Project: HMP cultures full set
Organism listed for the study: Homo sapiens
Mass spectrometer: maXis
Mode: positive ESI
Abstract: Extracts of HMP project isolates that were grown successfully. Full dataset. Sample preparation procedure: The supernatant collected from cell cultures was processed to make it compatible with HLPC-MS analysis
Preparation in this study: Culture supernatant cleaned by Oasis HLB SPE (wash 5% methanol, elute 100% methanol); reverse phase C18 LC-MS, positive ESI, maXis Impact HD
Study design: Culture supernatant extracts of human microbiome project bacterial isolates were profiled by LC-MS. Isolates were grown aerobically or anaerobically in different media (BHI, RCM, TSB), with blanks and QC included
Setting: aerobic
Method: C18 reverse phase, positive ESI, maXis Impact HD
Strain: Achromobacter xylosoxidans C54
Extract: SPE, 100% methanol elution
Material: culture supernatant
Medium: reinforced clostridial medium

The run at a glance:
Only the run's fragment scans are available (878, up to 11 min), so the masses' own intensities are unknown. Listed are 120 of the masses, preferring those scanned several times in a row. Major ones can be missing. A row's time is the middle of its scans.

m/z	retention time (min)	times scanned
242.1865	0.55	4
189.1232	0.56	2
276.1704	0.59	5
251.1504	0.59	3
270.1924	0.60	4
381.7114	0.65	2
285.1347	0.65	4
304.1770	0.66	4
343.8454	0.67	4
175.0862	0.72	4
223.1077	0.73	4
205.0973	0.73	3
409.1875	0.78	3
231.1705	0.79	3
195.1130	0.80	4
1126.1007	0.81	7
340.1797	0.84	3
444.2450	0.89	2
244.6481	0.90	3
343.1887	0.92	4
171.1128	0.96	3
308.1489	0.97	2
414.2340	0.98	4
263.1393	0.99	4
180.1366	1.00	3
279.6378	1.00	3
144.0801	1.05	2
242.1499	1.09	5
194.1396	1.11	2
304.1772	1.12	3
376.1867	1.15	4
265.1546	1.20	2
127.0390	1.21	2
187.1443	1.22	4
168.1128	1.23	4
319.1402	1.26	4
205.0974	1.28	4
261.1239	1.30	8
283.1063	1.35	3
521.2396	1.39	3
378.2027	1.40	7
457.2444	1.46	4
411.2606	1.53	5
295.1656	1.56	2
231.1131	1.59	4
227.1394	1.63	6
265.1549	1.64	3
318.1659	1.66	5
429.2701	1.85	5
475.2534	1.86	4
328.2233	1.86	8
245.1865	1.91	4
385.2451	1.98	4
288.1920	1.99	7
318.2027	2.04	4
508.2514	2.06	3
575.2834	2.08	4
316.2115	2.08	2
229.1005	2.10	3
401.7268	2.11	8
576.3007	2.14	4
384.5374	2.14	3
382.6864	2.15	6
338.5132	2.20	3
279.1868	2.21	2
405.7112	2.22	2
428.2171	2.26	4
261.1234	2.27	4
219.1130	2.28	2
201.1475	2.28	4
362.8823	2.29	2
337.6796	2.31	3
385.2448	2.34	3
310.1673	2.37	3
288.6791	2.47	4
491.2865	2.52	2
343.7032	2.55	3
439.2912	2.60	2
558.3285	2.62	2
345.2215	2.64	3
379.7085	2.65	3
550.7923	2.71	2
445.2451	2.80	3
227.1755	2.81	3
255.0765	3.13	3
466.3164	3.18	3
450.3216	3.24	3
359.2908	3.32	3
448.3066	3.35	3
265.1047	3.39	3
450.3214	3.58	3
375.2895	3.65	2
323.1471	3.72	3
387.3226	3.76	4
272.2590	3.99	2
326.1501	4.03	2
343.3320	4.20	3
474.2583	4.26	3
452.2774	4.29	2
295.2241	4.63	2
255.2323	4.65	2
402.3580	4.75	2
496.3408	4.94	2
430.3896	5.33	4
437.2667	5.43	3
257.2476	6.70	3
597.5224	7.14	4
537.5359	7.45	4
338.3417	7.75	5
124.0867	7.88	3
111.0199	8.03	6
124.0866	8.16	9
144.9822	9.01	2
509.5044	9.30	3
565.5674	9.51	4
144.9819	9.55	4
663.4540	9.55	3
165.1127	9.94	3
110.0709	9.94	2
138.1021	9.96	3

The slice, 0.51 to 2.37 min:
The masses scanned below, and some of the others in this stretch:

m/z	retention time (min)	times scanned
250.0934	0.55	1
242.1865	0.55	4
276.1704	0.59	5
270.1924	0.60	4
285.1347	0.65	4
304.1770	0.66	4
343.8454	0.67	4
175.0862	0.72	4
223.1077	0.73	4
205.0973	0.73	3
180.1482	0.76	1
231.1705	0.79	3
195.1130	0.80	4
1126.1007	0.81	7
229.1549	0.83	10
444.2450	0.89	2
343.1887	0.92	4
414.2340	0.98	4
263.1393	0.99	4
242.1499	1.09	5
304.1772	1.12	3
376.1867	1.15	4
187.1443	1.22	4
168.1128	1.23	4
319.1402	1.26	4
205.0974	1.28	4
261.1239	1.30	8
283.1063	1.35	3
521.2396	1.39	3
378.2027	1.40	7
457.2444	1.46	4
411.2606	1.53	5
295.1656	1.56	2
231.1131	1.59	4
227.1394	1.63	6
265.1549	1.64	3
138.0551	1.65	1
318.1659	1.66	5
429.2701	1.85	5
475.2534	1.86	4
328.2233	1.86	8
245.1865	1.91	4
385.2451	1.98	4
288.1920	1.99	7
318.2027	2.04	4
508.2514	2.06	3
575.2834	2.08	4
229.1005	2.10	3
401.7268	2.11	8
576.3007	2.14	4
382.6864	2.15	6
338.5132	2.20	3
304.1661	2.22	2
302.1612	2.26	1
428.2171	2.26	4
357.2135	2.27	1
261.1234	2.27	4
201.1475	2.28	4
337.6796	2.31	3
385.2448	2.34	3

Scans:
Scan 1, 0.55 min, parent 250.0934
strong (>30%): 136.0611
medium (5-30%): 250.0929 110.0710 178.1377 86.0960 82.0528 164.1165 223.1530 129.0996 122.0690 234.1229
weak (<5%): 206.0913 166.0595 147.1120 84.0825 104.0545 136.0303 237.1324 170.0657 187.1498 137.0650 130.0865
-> Best ion formula, uncertain: C10H12N5O3+. (p = 0.59).
Peak formulas, by exact mass:
- 250.0929 = C10H12N5O3+ precursor
- 136.0611 = C5H6N5+ (C5H6O3 lost)
- 110.0710 = C5H8N3+ (C5H4N2O3 lost)

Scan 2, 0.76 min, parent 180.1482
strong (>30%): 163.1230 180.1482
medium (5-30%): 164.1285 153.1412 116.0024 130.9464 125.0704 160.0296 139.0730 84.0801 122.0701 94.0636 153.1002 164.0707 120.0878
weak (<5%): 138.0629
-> Best ion formula, uncertain: C10H18N3+. A better scan would help confirm this.

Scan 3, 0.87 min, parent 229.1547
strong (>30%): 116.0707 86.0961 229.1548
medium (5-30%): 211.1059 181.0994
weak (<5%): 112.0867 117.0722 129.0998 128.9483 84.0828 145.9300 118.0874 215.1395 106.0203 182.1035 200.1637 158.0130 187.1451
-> Likely formula C11H20N2O3 ([M+H]+, ion C11H21N2O3+). (p = 0.95).
Peak formulas, by exact mass:
- 229.1548 = C11H21N2O3+ precursor
- 116.0707 = C5H10NO2+ (C6H11NO lost)
- 86.0961 = C5H12N+ (C6H9NO3 lost)
Structure candidates for C11H20N2O3 [M+H]+, most likely first:
- 18% H-Ile-Pro-OH, CCC(C)C(N)C(=O)N1CCCC1C(=O)O
- 14% Leucylproline, CC(C)CC(N)C(=O)N1CCCC1C(=O)O
- 68% something else

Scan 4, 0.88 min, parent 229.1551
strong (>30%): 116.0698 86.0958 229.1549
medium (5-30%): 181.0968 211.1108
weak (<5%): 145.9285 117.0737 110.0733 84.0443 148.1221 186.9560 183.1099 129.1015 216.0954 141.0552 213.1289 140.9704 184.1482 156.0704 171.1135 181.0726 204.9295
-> Likely formula C11H20N2O3 ([M+H]+, ion C11H21N2O3+). (p = 0.95).
Peak formulas, by exact mass:
- 229.1549 = C11H21N2O3+ precursor
- 181.0968 = C9H13N2O2+
- 116.0698 = C5H10NO2+ (C6H11NO lost)
- 86.0958 = C5H12N+ (C6H9NO3 lost)
Structure candidates for C11H20N2O3 [M+H]+, most likely first:
- 18% H-Ile-Pro-OH, CCC(C)C(N)C(=O)N1CCCC1C(=O)O
- 14% Leucylproline, CC(C)CC(N)C(=O)N1CCCC1C(=O)O
- 68% something else

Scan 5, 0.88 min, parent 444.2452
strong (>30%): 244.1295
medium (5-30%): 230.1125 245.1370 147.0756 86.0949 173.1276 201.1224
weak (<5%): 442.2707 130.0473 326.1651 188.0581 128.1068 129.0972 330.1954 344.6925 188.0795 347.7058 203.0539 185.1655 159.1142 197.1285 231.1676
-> Likely formula C19H33N5O7 ([M+H]+, ion C19H34N5O7+). (p = 0.93).
Peak formulas, by exact mass:
- 245.1370 = C12H21O5+ (C7H13N5O2 lost)
- 244.1295 = C10H18N3O4+
- 230.1125 = C9H16N3O4+
- 201.1224 = C9H17N2O3+
- 173.1276 = C8H17N2O2+
- 147.0756 = C5H11N2O3+
Structure candidates for C19H33N5O7 [M+H]+, most likely first:
- 9% CCC(C)C(NC(=O)C(N)CO)C(=O)N1CCCC1C(=O)NC(CCC(N)=O)C(=O)O (in silico)
- 6% CC(C)CC(NC(=O)C(N)CO)C(=O)N1CCCC1C(=O)NC(CCC(N)=O)C(=O)O (in silico)
- 85% something else

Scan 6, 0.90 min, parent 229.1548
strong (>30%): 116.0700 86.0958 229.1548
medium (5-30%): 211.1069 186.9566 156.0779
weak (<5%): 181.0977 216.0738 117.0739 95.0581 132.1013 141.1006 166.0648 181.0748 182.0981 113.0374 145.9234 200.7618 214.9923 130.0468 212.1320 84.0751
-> Likely formula C11H20N2O3 ([M+H]+, ion C11H21N2O3+). (p = 0.93). Likely class: Carboxylic acids and derivatives.
Peak formulas, by exact mass:
- 229.1548 = C11H21N2O3+ precursor
- 181.0977 = C9H13N2O2+
- 116.0700 = C5H10NO2+ (C6H11NO lost)
- 86.0958 = C5H12N+ (C6H9NO3 lost)
Structure candidates for C11H20N2O3 [M+H]+, most likely first:
- 14% H-Ile-Pro-OH, CCC(C)C(N)C(=O)N1CCCC1C(=O)O
- 9% Leucylproline, CC(C)CC(N)C(=O)N1CCCC1C(=O)O
- 77% something else

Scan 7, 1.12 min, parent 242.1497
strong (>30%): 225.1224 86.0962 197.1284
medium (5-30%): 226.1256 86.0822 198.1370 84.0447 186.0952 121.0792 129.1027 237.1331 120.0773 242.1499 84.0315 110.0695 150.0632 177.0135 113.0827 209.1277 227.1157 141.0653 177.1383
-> Best ion formula, uncertain: C11H20N3O3+. (p = 0.57).
Peak formulas, by exact mass:
- 242.1499 = C11H20N3O3+ precursor
- 225.1224 = C11H17N2O3+ (NH3 lost)
- 197.1284 = C10H17N2O2+ (CH3NO lost)
- 141.0653 = C6H9N2O2+ (C5H11NO lost)
- 129.1027 = C6H13N2O+ (C5H7NO2 lost)
- 120.0773 = C3H10N3O2+ (C8H10O lost)
- 86.0962 = C5H12N+ (C6H8N2O3 lost)
- 84.0447 = C4H6NO+ (C7H14N2O2 lost)

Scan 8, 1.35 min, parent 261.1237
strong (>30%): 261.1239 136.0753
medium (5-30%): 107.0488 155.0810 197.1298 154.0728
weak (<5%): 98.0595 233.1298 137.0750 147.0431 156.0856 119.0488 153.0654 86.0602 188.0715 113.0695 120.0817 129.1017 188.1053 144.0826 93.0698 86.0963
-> Tentative: cyclo(tyrosyl-prolyl) (C14H16N2O3, [M+H]+), O=C1C(Cc2ccc(O)cc2)N=C(O)C2CCCN12, or a close isomer.
Peak formulas, by exact mass:
- 261.1239 = C14H17N2O3+ precursor
- 233.1298 = C13H17N2O2+ (CO lost)
- 188.1053 = C12H14NO+ (C2H3NO2 lost)
- 155.0810 = C7H11N2O2+ (C7H6O lost)
- 154.0728 = C7H10N2O2+•
- 153.0654 = C7H9N2O2+ (C7H8O lost)
- 147.0431 = C9H7O2+ (C5H10N2O lost)
- 136.0753 = C8H10NO+ (C6H7NO2 lost)
- 119.0488 = C8H7O+ (C6H10N2O2 lost)
- 107.0488 = C7H7O+ (C7H10N2O2 lost)
- 98.0595 = C5H8NO+ (C9H9NO2 lost)

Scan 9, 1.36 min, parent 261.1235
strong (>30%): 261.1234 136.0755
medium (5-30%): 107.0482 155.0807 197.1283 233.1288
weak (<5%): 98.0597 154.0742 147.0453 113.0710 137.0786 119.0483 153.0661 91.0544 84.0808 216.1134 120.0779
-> C14H16N2O3, [M+H]+: cyclo(tyrosyl-prolyl) or an isomer (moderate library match). N12CCCC1C(O)=NC(Cc1ccc(O)cc1)C2=O.
Peak formulas, by exact mass:
- 261.1234 = C14H17N2O3+ precursor
- 233.1288 = C13H17N2O2+ (CO lost)
- 155.0807 = C7H11N2O2+ (C7H6O lost)
- 154.0742 = C7H10N2O2+•
- 153.0661 = C7H9N2O2+ (C7H8O lost)
- 136.0755 = C8H10NO+ (C6H7NO2 lost)
- 119.0483 = C8H7O+ (C6H10N2O2 lost)
- 113.0710 = C5H9N2O+ (C9H8O2 lost)
- 107.0482 = C7H7O+ (C7H10N2O2 lost)
- 98.0597 = C5H8NO+ (C9H9NO2 lost)
- 91.0544 = C7H7+ (C7H10N2O3 lost)

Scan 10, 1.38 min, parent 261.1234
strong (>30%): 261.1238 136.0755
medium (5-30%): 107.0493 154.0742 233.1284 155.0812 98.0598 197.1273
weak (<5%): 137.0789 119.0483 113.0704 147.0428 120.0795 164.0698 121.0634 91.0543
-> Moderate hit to cyclo(tyrosyl-prolyl), c1cc(O)ccc1CC1N=C(O)C2CCCN2C1=O; C14H16N2O3 as [M+H]+. The formula is firmer than the structure.
Peak formulas, by exact mass:
- 261.1238 = C14H17N2O3+ precursor
- 233.1284 = C13H17N2O2+ (CO lost)
- 155.0812 = C7H11N2O2+ (C7H6O lost)
- 154.0742 = C7H10N2O2+•
- 147.0428 = C9H7O2+ (C5H10N2O lost)
- 136.0755 = C8H10NO+ (C6H7NO2 lost)
- 119.0483 = C8H7O+ (C6H10N2O2 lost)
- 113.0704 = C5H9N2O+ (C9H8O2 lost)
- 107.0493 = C7H7O+ (C7H10N2O2 lost)
- 98.0598 = C5H8NO+ (C9H9NO2 lost)

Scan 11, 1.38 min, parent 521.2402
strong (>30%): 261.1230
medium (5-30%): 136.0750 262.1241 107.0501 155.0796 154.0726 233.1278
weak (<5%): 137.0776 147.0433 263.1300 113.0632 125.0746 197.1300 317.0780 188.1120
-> Ion formula C28H33N4O6+; adduct and structure open. (p = 1.00).
Peak formulas, by exact mass:
- 261.1230 = C14H17N2O3+
- 233.1278 = C13H17N2O2+
- 136.0750 = C8H10NO+
- 107.0501 = C7H7O+

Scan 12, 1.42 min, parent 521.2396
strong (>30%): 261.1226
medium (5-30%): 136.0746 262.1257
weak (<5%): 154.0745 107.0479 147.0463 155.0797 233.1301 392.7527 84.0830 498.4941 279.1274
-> Ion formula C28H33N4O6+; adduct and structure open. (p = 1.00).
Peak formulas, by exact mass:
- 261.1226 = C14H17N2O3+
- 136.0746 = C8H10NO+

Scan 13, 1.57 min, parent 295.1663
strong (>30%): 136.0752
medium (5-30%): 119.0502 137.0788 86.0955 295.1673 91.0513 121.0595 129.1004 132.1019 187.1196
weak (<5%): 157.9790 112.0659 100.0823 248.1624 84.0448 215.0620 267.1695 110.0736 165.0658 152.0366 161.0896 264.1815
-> Formula C15H22N2O4, ion [M+H]+. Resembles H-Tyr-Leu-OH (Oc1ccc(CC(N)C(=O)NC(CC(C)C)C(=O)O)cc1) but not peak for peak; possibly an isomer. The isomer H-Tyr-Ile-OH (CCC(C)C(NC(=O)C(N)Cc1ccc(O)cc1)C(=O)O) fits about as well.
Peak formulas, by exact mass:
- 295.1673 = C15H23N2O4+ precursor
- 136.0752 = C8H10NO+ (C7H13NO3 lost)
- 132.1019 = C6H14NO2+ (C9H9NO2 lost)
- 121.0595 = C3H9N2O3+ (C12H14O lost)
- 119.0502 = C8H7O+ (C7H16N2O3 lost)
- 91.0513 = C2H7N2O2+
- 86.0955 = C5H12N+

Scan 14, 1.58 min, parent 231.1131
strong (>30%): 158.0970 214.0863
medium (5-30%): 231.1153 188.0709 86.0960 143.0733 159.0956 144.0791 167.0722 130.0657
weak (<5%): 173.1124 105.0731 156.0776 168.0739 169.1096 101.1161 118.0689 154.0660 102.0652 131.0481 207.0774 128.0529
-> Level 3: C13H14N2O2 | [M+H]+ | Tetrahydroharman-3-carboxylic acid or isomer | CC1NC(C(=O)O)Cc2c1[nH]c1ccccc21.
Peak formulas, by exact mass:
- 214.0863 = C13H12NO2+ (NH3 lost)
- 188.0709 = C11H10NO2+ (C2H5N lost)
- 158.0970 = C11H12N+ (C2H3NO2 lost)
- 154.0660 = C11H8N+ (C2H7NO2 lost)
- 143.0733 = C10H9N+•
- 130.0657 = C9H8N+ (C4H7NO2 lost)

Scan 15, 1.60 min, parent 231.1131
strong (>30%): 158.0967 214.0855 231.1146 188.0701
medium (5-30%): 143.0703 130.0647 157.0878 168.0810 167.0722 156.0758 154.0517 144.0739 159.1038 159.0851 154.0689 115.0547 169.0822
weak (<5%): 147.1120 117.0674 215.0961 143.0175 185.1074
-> Level 3: C13H14N2O2 | [M+H]+ | Tetrahydroharman-3-carboxylic acid or isomer | c12[nH]c3ccccc3c1CC(C(=O)O)NC2C.
Peak formulas, by exact mass:
- 231.1146 = C13H15N2O2+ precursor
- 214.0855 = C13H12NO2+ (NH3 lost)
- 188.0701 = C11H10NO2+ (C2H5N lost)
- 168.0810 = C12H10N+ (CH5NO2 lost)
- 158.0967 = C11H12N+ (C2H3NO2 lost)
- 157.0878 = C11H11N+•
- 130.0647 = C9H8N+ (C4H7NO2 lost)

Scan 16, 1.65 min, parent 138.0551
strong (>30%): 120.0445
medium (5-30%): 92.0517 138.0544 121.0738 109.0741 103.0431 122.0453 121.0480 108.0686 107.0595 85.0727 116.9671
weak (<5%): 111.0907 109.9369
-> Best ion formula, uncertain: C7H8NO2+. This ion alone may not settle the call. (p = 0.82).
Peak formulas, by exact mass:
- 138.0544 = C7H8NO2+ precursor
- 120.0445 = C7H6NO+ (H2O lost)

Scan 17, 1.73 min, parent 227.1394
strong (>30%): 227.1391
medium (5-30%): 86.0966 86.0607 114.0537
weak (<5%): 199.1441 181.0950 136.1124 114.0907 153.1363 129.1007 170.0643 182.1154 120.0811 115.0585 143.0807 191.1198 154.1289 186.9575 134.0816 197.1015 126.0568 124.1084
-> Likely formula C11H18N2O3 ([M+H]+, ion C11H19N2O3+). (p = 0.97). Likely class: Carboxylic acids and derivatives.
Peak formulas, by exact mass:
- 227.1391 = C11H19N2O3+ precursor
- 199.1441 = C10H19N2O2+ (CO lost)
- 143.0807 = C6H11N2O2+ (C5H8O lost)
- 136.1124 = C9H14N+ (C2H5NO3 lost)
- 134.0816 = C5H12NO3+ (C6H7N lost)
- 120.0811 = C8H10N+ (C3H9NO3 lost)
- 114.0907 = C6H12NO+ (C5H7NO2 lost)
- 114.0537 = C5H8NO2+ (C6H11NO lost)
- 86.0966 = C5H12N+ (C6H7NO3 lost)
- 86.0607 = C4H8NO+ (C7H11NO2 lost)
Structure candidates for C11H18N2O3 [M+H]+, most likely first:
- 16% cyclo(L-Leu-L-4-Hyp), CC(C)CC1NC(=O)C2CC(O)CN2C1=O
- 13% CCC(C)C1NC(=O)C2CC(O)CN2C1=O
- 10% CC(C)CC1NC(=O)C2C(O)CCN2C1=O
- 9% CCC(C)C1NC(=O)C2C(O)CCN2C1=O
- 5% CCC(C)C1NC(=O)C2CCC(O)N2C1=O
- 47% something else

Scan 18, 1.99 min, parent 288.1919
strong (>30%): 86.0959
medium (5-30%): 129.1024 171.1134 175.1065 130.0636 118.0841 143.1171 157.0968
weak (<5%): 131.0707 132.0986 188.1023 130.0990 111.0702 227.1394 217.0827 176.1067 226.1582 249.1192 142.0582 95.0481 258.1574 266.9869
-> Likely formula C13H25N3O4 ([M+H]+, ion C13H26N3O4+). (p = 0.96).
Peak formulas, by exact mass:
- 175.1065 = C7H15N2O3+ (C6H11NO lost)
- 171.1134 = C8H15N2O2+ (C5H11NO2 lost)
- 157.0968 = C7H13N2O2+ (C6H13NO2 lost)
- 143.1171 = C7H15N2O+ (C6H11NO3 lost)
- 131.0707 = C6H11O3+ (C7H15N3O lost)
- 129.1024 = C6H13N2O+ (C7H13NO3 lost)
- 86.0959 = C5H12N+
Structure candidates for C13H25N3O4 [M+H]+, most likely first:
- 10% Gly-Val-Leu, CC(C)CC(NC(=O)C(NC(=O)CN)C(C)C)C(=O)O
- 8% Gly-Leu-Val, CC(C)CC(NC(=O)CN)C(=O)NC(C(=O)O)C(C)C
- 7% Leu-Gly-Val, CC(C)CC(N)C(=O)NCC(=O)NC(C(=O)O)C(C)C
- 6% Gly-Ile-Val, CCC(C)C(NC(=O)CN)C(=O)NC(C(=O)O)C(C)C
- 5% Gly-Val-Ile, CCC(C)C(NC(=O)C(NC(=O)CN)C(C)C)C(=O)O
- 64% something else

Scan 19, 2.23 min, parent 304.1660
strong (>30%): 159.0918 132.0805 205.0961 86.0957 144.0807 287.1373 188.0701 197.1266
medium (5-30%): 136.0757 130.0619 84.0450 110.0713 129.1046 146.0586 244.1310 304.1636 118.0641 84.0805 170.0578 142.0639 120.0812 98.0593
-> Tentatively tryptophylvaline, CC(C)C(NC(=O)C(N)Cc1c[nH]c2ccccc12)C(=O)O or a related isomer (C16H21N3O3, [M+H]+). (p = 0.53).
Peak formulas, by exact mass:
- 304.1636 = C16H22N3O3+ precursor
- 287.1373 = C16H19N2O3+ (NH3 lost)
- 205.0961 = C11H13N2O2+ (C5H9NO lost)
- 188.0701 = C11H10NO2+ (C5H12N2O lost)
- 159.0918 = C10H11N2+ (C6H11NO3 lost)
- 146.0586 = C9H8NO+ (C7H14N2O2 lost)
- 144.0807 = C10H10N+ (C6H12N2O3 lost)
- 142.0639 = C10H8N+ (C6H14N2O3 lost)
- 136.0757 = C8H10NO+ (C8H12N2O2 lost)
- 132.0805 = C9H10N+ (C7H12N2O3 lost)
- 120.0812 = C8H10N+ (C8H12N2O3 lost)
- 118.0641 = C8H8N+ (C8H14N2O3 lost)
- 110.0713 = C5H8N3+ (C11H14O3 lost)
- 98.0593 = C5H8NO+
- 86.0957 = C5H12N+
- 84.0805 = C5H10N+
- 84.0450 = C4H6NO+

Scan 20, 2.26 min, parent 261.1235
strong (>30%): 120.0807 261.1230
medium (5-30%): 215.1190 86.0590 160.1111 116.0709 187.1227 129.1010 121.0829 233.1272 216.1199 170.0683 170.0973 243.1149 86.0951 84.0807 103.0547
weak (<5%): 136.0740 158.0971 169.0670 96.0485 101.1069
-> Ion formula C14H17N2O3+; adduct and structure open. (p = 1.00). Likely class: Carboxylic acids and derivatives.
Peak formulas, by exact mass:
- 261.1230 = C14H17N2O3+ precursor
- 233.1272 = C13H17N2O2+ (CO lost)
- 215.1190 = C13H15N2O+ (CH2O2 lost)
- 187.1227 = C12H15N2+ (C2H2O3 lost)
- 170.0973 = C12H12N+ (C2H5NO3 lost)
- 160.1111 = C11H14N+ (C3H3NO3 lost)
- 158.0971 = C11H12N+ (C3H5NO3 lost)
- 129.1010 = C6H13N2O+ (C8H4O2 lost)
- 120.0807 = C8H10N+ (C6H7NO3 lost)
- 116.0709 = C5H10NO2+ (C9H7NO lost)
- 103.0547 = C8H7+ (C6H10N2O3 lost)
- 86.0951 = C5H12N+ (C9H5NO3 lost)
- 86.0590 = C4H8NO+ (C10H9NO2 lost)
- 84.0807 = C5H10N+ (C9H7NO3 lost)

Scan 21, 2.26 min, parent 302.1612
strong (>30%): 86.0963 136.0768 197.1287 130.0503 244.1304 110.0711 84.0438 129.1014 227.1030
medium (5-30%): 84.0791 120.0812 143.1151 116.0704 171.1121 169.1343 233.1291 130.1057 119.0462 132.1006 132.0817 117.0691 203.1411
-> Fragments with one fitting formula: 169.1343 C9H17N2O+, 130.0503 C5H8NO3+, 120.0812 C8H10N+, 116.0704 C5H10NO2+, 86.0963 C5H12N+, 84.0438 C4H6NO+.

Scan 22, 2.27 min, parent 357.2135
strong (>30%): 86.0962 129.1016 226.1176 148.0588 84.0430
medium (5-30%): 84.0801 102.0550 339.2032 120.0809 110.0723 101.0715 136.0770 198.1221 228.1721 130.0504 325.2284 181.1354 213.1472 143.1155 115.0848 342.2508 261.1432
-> Likely formula C16H28N4O5 ([M+H]+, ion C16H29N4O5+). (p = 0.83).
Peak formulas, by exact mass:
- 339.2032 = C16H27N4O4+ (H2O lost)
- 261.1432 = C11H21N2O5+ (C5H8N2 lost)
- 226.1176 = C10H16N3O3+ (C6H13NO2 lost)
- 213.1472 = C12H21O3+ (C4H8N4O2 lost)
- 198.1221 = C9H16N3O2+ (C7H13NO3 lost)
- 130.0504 = C5H8NO3+
- 129.1016 = C6H13N2O+
- 120.0809 = C8H10N+
- 102.0550 = C4H8NO2+
- 101.0715 = C4H9N2O+
- 86.0962 = C5H12N+
- 84.0801 = C5H10N+

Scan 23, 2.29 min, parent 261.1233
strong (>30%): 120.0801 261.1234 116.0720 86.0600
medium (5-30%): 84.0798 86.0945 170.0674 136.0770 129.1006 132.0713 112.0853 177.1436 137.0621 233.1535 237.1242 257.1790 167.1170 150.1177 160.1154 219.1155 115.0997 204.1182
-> Likely formula C14H16N2O3 ([M+H]+, ion C14H17N2O3+). (p = 0.82).
Peak formulas, by exact mass:
- 261.1234 = C14H17N2O3+ precursor
- 170.0674 = C7H10N2O3+•
- 120.0801 = C8H10N+ (C6H7NO3 lost)
- 86.0600 = C4H8NO+ (C10H9NO2 lost)
- 84.0798 = C5H10N+ (C9H7NO3 lost)

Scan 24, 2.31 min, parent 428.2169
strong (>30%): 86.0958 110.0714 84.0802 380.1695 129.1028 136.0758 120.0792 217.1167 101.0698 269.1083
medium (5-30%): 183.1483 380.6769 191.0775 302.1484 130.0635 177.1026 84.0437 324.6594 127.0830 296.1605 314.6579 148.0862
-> Fragments with one fitting formula: 129.1028 C6H13N2O+, 101.0698 C4H9N2O+, 86.0958 C5H12N+, 84.0802 C5H10N+.

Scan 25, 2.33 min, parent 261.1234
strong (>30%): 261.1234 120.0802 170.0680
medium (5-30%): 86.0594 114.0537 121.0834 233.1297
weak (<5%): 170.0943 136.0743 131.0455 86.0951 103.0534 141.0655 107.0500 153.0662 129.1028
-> Formula C14H16N2O3, ion [M+H]+. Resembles cyclo(Phe-4-Hyp) (O=C1NC(Cc2ccccc2)C(=O)N2CC(O)CC12) but not peak for peak; possibly an isomer.
Peak formulas, by exact mass:
- 261.1234 = C14H17N2O3+ precursor
- 233.1297 = C13H17N2O2+ (CO lost)
- 170.0680 = C7H10N2O3+•
- 131.0455 = C4H7N2O3+ (C10H10 lost)
- 120.0802 = C8H10N+ (C6H7NO3 lost)
- 114.0537 = C5H8NO2+ (C9H9NO lost)
- 103.0534 = C8H7+ (C6H10N2O3 lost)

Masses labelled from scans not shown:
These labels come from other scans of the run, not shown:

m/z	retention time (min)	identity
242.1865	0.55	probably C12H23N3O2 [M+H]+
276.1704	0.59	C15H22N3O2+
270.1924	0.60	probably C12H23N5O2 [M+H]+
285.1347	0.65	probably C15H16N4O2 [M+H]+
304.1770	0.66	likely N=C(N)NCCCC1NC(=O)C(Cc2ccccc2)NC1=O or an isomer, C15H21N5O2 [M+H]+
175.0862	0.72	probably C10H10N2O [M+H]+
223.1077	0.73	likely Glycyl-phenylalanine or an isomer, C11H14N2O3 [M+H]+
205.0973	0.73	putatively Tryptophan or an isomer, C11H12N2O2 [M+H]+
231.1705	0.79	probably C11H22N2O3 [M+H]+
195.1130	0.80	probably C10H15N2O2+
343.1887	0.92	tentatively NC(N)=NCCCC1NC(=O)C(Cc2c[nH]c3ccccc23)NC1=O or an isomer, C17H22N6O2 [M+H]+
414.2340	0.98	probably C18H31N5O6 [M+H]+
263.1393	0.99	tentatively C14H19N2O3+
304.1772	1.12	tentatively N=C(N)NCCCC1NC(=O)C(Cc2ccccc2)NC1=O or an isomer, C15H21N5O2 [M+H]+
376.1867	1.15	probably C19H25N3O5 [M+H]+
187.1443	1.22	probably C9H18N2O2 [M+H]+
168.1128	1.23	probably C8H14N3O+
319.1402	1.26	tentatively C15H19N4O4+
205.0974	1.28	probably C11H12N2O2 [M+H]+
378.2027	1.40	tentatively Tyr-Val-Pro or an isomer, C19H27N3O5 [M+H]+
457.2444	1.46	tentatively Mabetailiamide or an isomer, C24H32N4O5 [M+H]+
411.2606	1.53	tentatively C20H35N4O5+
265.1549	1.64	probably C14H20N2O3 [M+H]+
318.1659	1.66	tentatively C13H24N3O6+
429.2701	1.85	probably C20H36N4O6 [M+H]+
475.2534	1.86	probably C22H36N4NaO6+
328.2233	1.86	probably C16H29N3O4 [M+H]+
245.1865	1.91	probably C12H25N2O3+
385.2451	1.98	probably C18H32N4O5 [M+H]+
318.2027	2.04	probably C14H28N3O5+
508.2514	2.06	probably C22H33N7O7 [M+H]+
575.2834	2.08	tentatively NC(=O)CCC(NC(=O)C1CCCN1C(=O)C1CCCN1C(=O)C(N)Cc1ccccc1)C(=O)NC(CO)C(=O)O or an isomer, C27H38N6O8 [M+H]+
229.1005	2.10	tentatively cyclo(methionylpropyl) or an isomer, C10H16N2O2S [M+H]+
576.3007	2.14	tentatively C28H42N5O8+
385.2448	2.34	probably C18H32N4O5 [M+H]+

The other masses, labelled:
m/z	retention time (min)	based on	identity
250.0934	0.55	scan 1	tentatively C10H12N5O3+
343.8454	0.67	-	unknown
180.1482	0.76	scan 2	tentatively C10H18N3+
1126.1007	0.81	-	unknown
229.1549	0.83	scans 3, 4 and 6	probably C11H20N2O3 [M+H]+
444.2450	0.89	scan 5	probably C19H33N5O7 [M+H]+
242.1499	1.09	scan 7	tentatively C11H20N3O3+
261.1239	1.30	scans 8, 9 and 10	tentatively cyclo(tyrosyl-prolyl) or an isomer, C14H16N2O3 [M+H]+
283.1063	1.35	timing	probably [M+Na]+ of the molecule that gives 261.1239 (tentatively cyclo(tyrosyl-prolyl) or an isomer)
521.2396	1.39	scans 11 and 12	C28H33N4O6+
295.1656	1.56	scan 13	tentatively H-Tyr-Leu-OH or an isomer, C15H22N2O4 [M+H]+
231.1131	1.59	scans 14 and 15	tentatively Tetrahydroharman-3-carboxylic acid or an isomer, C13H14N2O2 [M+H]+
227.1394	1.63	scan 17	probably C11H18N2O3 [M+H]+
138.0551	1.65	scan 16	tentatively C7H8NO2+
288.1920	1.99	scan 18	probably C13H25N3O4 [M+H]+
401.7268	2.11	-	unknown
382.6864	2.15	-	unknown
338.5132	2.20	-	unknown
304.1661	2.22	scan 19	tentatively tryptophylvaline or an isomer, C16H21N3O3 [M+H]+
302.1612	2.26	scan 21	unknown
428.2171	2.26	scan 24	unknown
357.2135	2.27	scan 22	probably C16H28N4O5 [M+H]+
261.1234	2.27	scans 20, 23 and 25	tentatively cyclo(Phe-4-Hyp) or an isomer, C14H16N2O3 [M+H]+
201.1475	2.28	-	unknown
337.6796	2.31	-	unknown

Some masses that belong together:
- At 1.30 min, 2 masses probably come from one molecule, tentatively cyclo(tyrosyl-prolyl) or an isomer (C14H16N2O3): 261.1239 [M+H]+ and 283.1063 [M+Na]+.